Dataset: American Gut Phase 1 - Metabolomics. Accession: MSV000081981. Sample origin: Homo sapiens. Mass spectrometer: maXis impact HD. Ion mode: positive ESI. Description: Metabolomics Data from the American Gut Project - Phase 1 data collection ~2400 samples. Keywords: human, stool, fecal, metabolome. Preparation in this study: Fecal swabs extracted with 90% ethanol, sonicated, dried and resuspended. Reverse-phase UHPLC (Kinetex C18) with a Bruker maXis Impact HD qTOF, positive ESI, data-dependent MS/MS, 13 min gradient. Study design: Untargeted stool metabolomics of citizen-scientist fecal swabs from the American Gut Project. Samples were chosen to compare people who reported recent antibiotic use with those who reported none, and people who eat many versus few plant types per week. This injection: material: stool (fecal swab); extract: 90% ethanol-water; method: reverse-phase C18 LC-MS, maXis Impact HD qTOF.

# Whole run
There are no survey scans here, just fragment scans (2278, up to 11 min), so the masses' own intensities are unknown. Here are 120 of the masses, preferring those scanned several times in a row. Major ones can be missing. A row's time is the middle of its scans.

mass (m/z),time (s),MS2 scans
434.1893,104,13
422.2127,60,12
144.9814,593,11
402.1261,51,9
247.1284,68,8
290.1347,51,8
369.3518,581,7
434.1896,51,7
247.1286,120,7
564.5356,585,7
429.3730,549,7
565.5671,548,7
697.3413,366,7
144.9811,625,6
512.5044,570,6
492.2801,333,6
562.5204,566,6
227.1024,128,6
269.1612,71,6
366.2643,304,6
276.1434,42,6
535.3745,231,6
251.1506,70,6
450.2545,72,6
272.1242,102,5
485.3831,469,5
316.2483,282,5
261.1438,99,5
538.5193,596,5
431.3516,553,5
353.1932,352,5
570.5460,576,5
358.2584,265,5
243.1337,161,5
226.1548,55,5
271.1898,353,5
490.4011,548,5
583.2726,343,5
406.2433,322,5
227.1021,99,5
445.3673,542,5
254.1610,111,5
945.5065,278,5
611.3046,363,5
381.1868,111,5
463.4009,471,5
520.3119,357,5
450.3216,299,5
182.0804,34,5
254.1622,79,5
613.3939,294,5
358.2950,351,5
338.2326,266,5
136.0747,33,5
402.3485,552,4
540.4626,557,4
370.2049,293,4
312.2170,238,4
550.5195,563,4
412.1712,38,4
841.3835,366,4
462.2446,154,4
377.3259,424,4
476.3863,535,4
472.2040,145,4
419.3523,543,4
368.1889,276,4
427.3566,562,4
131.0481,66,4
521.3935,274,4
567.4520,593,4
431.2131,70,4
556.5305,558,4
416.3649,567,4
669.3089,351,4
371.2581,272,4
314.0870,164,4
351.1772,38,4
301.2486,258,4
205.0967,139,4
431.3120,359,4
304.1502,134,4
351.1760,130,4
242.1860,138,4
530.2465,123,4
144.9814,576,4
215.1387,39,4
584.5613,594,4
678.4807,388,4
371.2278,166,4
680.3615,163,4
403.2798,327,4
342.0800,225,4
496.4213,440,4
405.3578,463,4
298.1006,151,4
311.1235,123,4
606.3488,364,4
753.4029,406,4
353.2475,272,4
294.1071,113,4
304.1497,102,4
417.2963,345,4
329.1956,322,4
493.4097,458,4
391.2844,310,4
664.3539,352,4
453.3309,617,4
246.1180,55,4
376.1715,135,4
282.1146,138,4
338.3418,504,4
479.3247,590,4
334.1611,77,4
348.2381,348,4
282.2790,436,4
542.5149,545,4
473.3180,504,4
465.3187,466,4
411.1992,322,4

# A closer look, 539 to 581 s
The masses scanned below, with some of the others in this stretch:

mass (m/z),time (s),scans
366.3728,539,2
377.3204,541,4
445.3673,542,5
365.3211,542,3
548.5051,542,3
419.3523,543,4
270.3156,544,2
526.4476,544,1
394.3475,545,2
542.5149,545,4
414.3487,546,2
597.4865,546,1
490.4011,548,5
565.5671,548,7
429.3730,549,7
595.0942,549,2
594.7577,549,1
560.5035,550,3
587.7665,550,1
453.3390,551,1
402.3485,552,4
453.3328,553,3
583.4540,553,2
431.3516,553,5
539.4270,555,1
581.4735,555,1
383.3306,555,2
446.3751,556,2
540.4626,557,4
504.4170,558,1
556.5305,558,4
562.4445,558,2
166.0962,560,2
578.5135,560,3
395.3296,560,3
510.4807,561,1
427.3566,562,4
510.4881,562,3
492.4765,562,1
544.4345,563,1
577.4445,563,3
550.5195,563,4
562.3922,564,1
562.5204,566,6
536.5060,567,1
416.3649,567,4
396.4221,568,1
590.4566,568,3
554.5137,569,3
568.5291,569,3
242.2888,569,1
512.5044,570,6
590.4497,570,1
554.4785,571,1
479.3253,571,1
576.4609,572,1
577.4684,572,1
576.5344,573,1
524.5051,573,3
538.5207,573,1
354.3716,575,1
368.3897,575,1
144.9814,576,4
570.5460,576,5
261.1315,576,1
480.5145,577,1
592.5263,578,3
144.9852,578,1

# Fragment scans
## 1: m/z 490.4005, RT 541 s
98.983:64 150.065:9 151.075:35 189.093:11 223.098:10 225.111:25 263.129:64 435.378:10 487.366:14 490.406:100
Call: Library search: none. Formula: undetermined. Fragments with one fitting formula: 151.075 C9H11O2+.

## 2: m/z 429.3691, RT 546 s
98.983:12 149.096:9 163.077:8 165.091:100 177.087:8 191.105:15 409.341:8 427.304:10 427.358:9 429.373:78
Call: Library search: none. Candidate ion formulas, none certain: C24H49N2O4+ 0.21.

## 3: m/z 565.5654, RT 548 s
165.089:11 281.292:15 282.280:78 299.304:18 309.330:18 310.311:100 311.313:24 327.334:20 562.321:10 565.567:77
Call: The ion is C36H73N2O2+. This scan alone may not settle the call.

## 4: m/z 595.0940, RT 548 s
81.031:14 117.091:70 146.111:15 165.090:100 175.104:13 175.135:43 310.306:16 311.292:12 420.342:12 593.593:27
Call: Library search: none. Formula: undetermined. Fragments with one fitting formula: 117.091 C6H13O2+.

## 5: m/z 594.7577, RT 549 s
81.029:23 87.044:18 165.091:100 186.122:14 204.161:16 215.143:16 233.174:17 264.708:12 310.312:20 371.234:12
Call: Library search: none. Formula: undetermined. Fragments with one fitting formula: 165.091 C10H13O2+, 87.044 C4H7O2+.

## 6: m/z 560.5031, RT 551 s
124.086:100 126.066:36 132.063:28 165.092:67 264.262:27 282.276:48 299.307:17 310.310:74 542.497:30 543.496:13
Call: Tentative composition C36H66NO3+.

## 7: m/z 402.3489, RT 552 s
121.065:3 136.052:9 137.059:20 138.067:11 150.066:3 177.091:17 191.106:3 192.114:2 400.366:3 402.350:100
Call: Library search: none. Candidate ion formulas, none certain: C23H49NO2P+ 0.10. Fragments with one fitting formula: 121.065 C8H9O+.

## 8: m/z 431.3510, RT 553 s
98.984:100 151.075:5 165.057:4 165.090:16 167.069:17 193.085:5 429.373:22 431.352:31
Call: Tentative composition C28H47O3+. This scan alone may not settle the call. Much of the strong signal is not assigned to this ion.

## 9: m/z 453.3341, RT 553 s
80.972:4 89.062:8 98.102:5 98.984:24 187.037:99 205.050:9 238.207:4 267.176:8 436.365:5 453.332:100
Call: The ion is C30H45O3+. This scan alone may not settle the call. Much of the strong signal is not assigned to this ion.

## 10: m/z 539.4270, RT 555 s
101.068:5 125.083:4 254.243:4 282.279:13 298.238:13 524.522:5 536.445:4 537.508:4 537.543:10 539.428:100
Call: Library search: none. Formula: undetermined.

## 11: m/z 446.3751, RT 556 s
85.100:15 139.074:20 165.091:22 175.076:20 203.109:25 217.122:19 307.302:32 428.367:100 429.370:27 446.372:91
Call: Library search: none. Formula: undetermined. Fragments with one fitting formula: 85.100 C6H13+.

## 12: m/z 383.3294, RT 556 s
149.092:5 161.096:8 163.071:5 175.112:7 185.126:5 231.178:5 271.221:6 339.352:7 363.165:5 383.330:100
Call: The ion is C27H43O+. This scan alone may not settle the call.

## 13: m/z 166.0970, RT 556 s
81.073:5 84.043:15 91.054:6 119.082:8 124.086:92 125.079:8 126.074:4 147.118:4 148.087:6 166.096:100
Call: Ion C8H12N3O+, likely [M+H]+ of C8H11N3O; structure open. Estimated probability 0.90. Likely class: Organonitrogen compounds. This scan alone may not settle the call.
Possible structures for C8H11N3O [M+H]+ (probability): N-(2,5-dimethylpyrimidin-4-yl)acetamide, CC(=O)Nc1nc(C)ncc1C (in silico): 0.06; N-(2,6-dimethylpyrimidin-4-yl)acetamide, CC(=O)Nc1cc(C)nc(C)n1 (in silico): 0.05; N-(4,6-dimethylpyrimidin-2-yl)acetamide, CC(=O)Nc1nc(C)cc(C)n1: 0.05; other: 0.84

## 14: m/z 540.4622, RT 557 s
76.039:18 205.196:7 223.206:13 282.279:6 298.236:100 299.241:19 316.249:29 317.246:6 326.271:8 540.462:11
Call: Ion C32H62NO5+, likely [M+H]+ of C32H61NO5; structure open. This scan alone may not settle the call. Estimated probability 0.89.
Possible structures for C32H61NO5 [M+H]+ (probability): CC(C)CCCCCCCCCCC(=O)OC(CCCCCCCCCCC(C)C)CC(=O)NCC(=O)O: 0.09; CCCCCCCCCCCCCC(=O)OC(CCCCCCCCCCCCC)CC(=O)NCC(=O)O (in silico): 0.07; other: 0.84

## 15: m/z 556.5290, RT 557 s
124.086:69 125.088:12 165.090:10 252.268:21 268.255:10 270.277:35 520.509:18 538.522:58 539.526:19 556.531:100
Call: The ion is C34H70NO4+. This scan alone may not settle the call.

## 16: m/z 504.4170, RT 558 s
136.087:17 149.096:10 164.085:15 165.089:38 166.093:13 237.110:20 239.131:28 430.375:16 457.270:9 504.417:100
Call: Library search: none. Formula: undetermined. Fragments with one fitting formula: 149.096 C10H13O+.

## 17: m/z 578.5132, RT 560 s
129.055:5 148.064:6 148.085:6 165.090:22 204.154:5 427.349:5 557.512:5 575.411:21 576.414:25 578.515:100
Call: Tentative composition C36H68NO4+. This scan alone may not settle the call.

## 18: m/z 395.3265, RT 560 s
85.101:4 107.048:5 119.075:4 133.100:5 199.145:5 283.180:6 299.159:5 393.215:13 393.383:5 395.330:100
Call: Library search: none. Formula: undetermined. Fragments with one fitting formula: 133.100 C10H13+, 85.101 C6H13+.

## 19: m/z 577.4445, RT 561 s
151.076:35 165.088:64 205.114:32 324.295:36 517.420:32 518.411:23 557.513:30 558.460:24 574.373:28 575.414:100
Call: Tentative composition C35H61O6+. Much of the strong signal is not assigned to this ion.

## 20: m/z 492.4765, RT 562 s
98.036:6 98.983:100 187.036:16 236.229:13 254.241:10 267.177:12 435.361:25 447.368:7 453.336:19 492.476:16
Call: The ion is C32H62NO2+. This scan alone may not settle the call. Much of the strong signal is not assigned to this ion.

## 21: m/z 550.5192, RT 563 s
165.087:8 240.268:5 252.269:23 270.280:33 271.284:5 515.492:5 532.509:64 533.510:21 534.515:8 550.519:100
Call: The ion is C35H68NO3+. This scan alone may not settle the call.

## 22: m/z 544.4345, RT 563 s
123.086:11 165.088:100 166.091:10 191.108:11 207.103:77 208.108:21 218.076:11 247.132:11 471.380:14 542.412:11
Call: Tentative composition C34H58NO4+.

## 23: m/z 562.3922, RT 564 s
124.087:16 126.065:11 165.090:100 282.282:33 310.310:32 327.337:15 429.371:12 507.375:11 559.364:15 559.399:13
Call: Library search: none. Formula: undetermined. Fragments with one fitting formula: 126.065 C5H8N3O+.

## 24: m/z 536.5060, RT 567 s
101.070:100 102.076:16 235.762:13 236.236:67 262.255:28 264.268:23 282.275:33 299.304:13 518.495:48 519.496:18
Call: The ion is C34H66NO3+. This scan alone may not settle the call. Much of the strong signal is not assigned to this ion.

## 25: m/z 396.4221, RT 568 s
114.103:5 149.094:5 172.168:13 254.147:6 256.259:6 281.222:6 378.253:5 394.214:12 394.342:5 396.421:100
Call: Tentative composition C26H54NO+. This scan alone may not settle the call.

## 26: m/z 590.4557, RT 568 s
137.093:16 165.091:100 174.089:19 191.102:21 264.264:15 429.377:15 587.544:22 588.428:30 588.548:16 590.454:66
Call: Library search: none. Formula: undetermined. Fragments with one fitting formula: 165.091 C10H13O2+.

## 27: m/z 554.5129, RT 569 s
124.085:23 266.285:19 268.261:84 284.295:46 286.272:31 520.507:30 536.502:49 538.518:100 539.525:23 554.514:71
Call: The ion is C34H68NO4+.

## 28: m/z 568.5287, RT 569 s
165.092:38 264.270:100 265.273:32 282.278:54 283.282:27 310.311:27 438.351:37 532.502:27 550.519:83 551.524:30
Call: The ion is C35H70NO4+. This scan alone may not settle the call.

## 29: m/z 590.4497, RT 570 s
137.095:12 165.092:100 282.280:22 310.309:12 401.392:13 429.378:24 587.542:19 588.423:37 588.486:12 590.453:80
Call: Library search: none. Formula: undetermined.

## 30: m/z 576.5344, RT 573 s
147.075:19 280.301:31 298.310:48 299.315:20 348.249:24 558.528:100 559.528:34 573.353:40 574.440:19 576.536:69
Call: Tentative composition C37H70NO3+.

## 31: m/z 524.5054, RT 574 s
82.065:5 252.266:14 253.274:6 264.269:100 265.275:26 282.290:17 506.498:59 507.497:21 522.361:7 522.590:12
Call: The ion is C33H66NO3+.

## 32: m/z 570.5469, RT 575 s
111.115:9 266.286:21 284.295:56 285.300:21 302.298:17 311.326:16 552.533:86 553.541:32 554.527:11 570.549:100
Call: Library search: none. Candidate ion formulas, none certain: C35H72NO4+ 0.86. The first would be C35H71NO4 as [M+H]+. Precursor loses H2O to 552.533.

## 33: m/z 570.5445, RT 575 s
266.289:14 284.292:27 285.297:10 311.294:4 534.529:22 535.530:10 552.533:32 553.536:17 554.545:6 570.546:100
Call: Tentatively the lipid Cer 35:0;O3 (C35H71NO4, [M+H]+). This scan alone may not settle the call. Estimated probability 0.69.

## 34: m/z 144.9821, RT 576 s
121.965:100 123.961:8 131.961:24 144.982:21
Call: Reads as inorganic or metal-containing ion. Estimated probability 0.80.

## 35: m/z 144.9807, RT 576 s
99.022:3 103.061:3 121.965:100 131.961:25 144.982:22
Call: Reads as inorganic or metal-containing ion. Estimated probability 0.80.

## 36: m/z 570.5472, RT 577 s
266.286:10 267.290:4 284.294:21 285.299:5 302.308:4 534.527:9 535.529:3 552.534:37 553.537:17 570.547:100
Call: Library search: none. Candidate ion formulas, none certain: C35H72NO4+ 0.90. The first would be C35H71NO4 as [M+H]+. Precursor loses H2O to 552.534.

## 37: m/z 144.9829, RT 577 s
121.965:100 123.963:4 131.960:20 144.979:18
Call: Reads as inorganic or metal-containing ion. Estimated probability 0.80.

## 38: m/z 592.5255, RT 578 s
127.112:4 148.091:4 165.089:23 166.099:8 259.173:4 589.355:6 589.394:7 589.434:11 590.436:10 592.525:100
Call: Comes out with scan 33, and the two masses fit one molecule, C35H71NO4, as [M+H]+ there and [M+Na]+ here. Going by this scan only: Tentative composition C37H70NO4+. This scan alone may not settle the call.

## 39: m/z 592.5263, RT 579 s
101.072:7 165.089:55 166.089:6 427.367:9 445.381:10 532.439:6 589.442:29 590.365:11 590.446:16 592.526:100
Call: Appears at about the same time as scan 33, and together they fit one molecule, C35H71NO4, as [M+H]+ there and [M+Na]+ here. Going by this scan only: Tentative composition C37H70NO4+. This scan alone may not settle the call.

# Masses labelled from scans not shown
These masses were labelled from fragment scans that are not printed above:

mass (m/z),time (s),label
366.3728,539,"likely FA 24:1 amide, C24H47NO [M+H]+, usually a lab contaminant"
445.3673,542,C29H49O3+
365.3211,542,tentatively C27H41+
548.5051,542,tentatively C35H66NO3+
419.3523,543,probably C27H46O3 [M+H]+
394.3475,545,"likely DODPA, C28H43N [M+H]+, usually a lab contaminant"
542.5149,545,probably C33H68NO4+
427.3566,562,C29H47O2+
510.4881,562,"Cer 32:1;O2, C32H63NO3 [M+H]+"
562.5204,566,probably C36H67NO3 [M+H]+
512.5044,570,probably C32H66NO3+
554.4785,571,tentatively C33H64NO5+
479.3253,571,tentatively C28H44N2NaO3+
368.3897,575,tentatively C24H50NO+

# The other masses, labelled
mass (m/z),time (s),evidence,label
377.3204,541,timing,"probably [M+H-NH3]+ of the molecule that gives 394.3475 (likely DODPA), usually a lab contaminant"
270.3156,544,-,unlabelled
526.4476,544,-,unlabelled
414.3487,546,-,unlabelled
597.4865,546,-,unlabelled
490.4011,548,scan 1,unlabelled
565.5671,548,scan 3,probably C36H73N2O2+
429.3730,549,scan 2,unlabelled
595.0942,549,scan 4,unlabelled
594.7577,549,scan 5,unlabelled
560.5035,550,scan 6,tentatively C36H66NO3+
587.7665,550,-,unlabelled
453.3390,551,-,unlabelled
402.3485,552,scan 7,unlabelled
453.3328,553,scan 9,probably C30H45O3+ (the spectrum may be mixed)
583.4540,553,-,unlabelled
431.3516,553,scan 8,tentatively C28H47O3+ (the spectrum may be mixed)
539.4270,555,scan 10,unlabelled
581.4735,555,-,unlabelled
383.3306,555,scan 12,probably C27H43O+
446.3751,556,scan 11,unlabelled
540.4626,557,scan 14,probably C32H61NO5 [M+H]+
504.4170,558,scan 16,unlabelled
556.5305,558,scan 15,probably C34H70NO4+
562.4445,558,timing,probably [M+Na]+ of the molecule that gives 540.4626 (C32H61NO5)
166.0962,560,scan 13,probably C8H11N3O [M+H]+
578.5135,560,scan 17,tentatively C36H68NO4+
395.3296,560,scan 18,unlabelled
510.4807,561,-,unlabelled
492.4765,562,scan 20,probably C32H62NO2+ (the spectrum may be mixed)
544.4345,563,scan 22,tentatively C34H58NO4+
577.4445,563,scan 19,tentatively C35H61O6+ (the spectrum may be mixed)
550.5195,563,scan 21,probably C35H68NO3+
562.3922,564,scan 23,unlabelled
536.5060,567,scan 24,probably C34H66NO3+ (the spectrum may be mixed)
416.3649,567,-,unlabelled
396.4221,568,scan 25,tentatively C26H54NO+
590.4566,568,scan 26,unlabelled
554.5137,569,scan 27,probably C34H68NO4+
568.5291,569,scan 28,probably C35H70NO4+
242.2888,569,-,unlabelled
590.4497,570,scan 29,unlabelled
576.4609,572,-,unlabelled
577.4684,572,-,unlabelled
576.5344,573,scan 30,tentatively C37H70NO3+
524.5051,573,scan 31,probably C33H66NO3+
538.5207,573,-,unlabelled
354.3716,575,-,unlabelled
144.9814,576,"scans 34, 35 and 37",probably an inorganic or metal-containing ion
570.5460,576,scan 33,"tentatively Cer 35:0;O3, C35H71NO4 [M+H]+"
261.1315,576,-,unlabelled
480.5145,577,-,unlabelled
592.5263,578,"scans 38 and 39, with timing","tentatively C37H70NO4+, though it may just be [M+Na]+ of the molecule that gives 570.5460 (tentatively Cer 35:0;O3)"
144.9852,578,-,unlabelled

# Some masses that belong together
- At 545 s, 2 masses probably come from one molecule, likely DODPA (C28H43N), usually a lab contaminant: 394.3475 [M+H]+ and 377.3204 [M+H-NH3]+.
- At 557 s, 2 masses probably come from one molecule, C32H61NO5: 540.4626 [M+H]+ and 562.4445 [M+Na]+.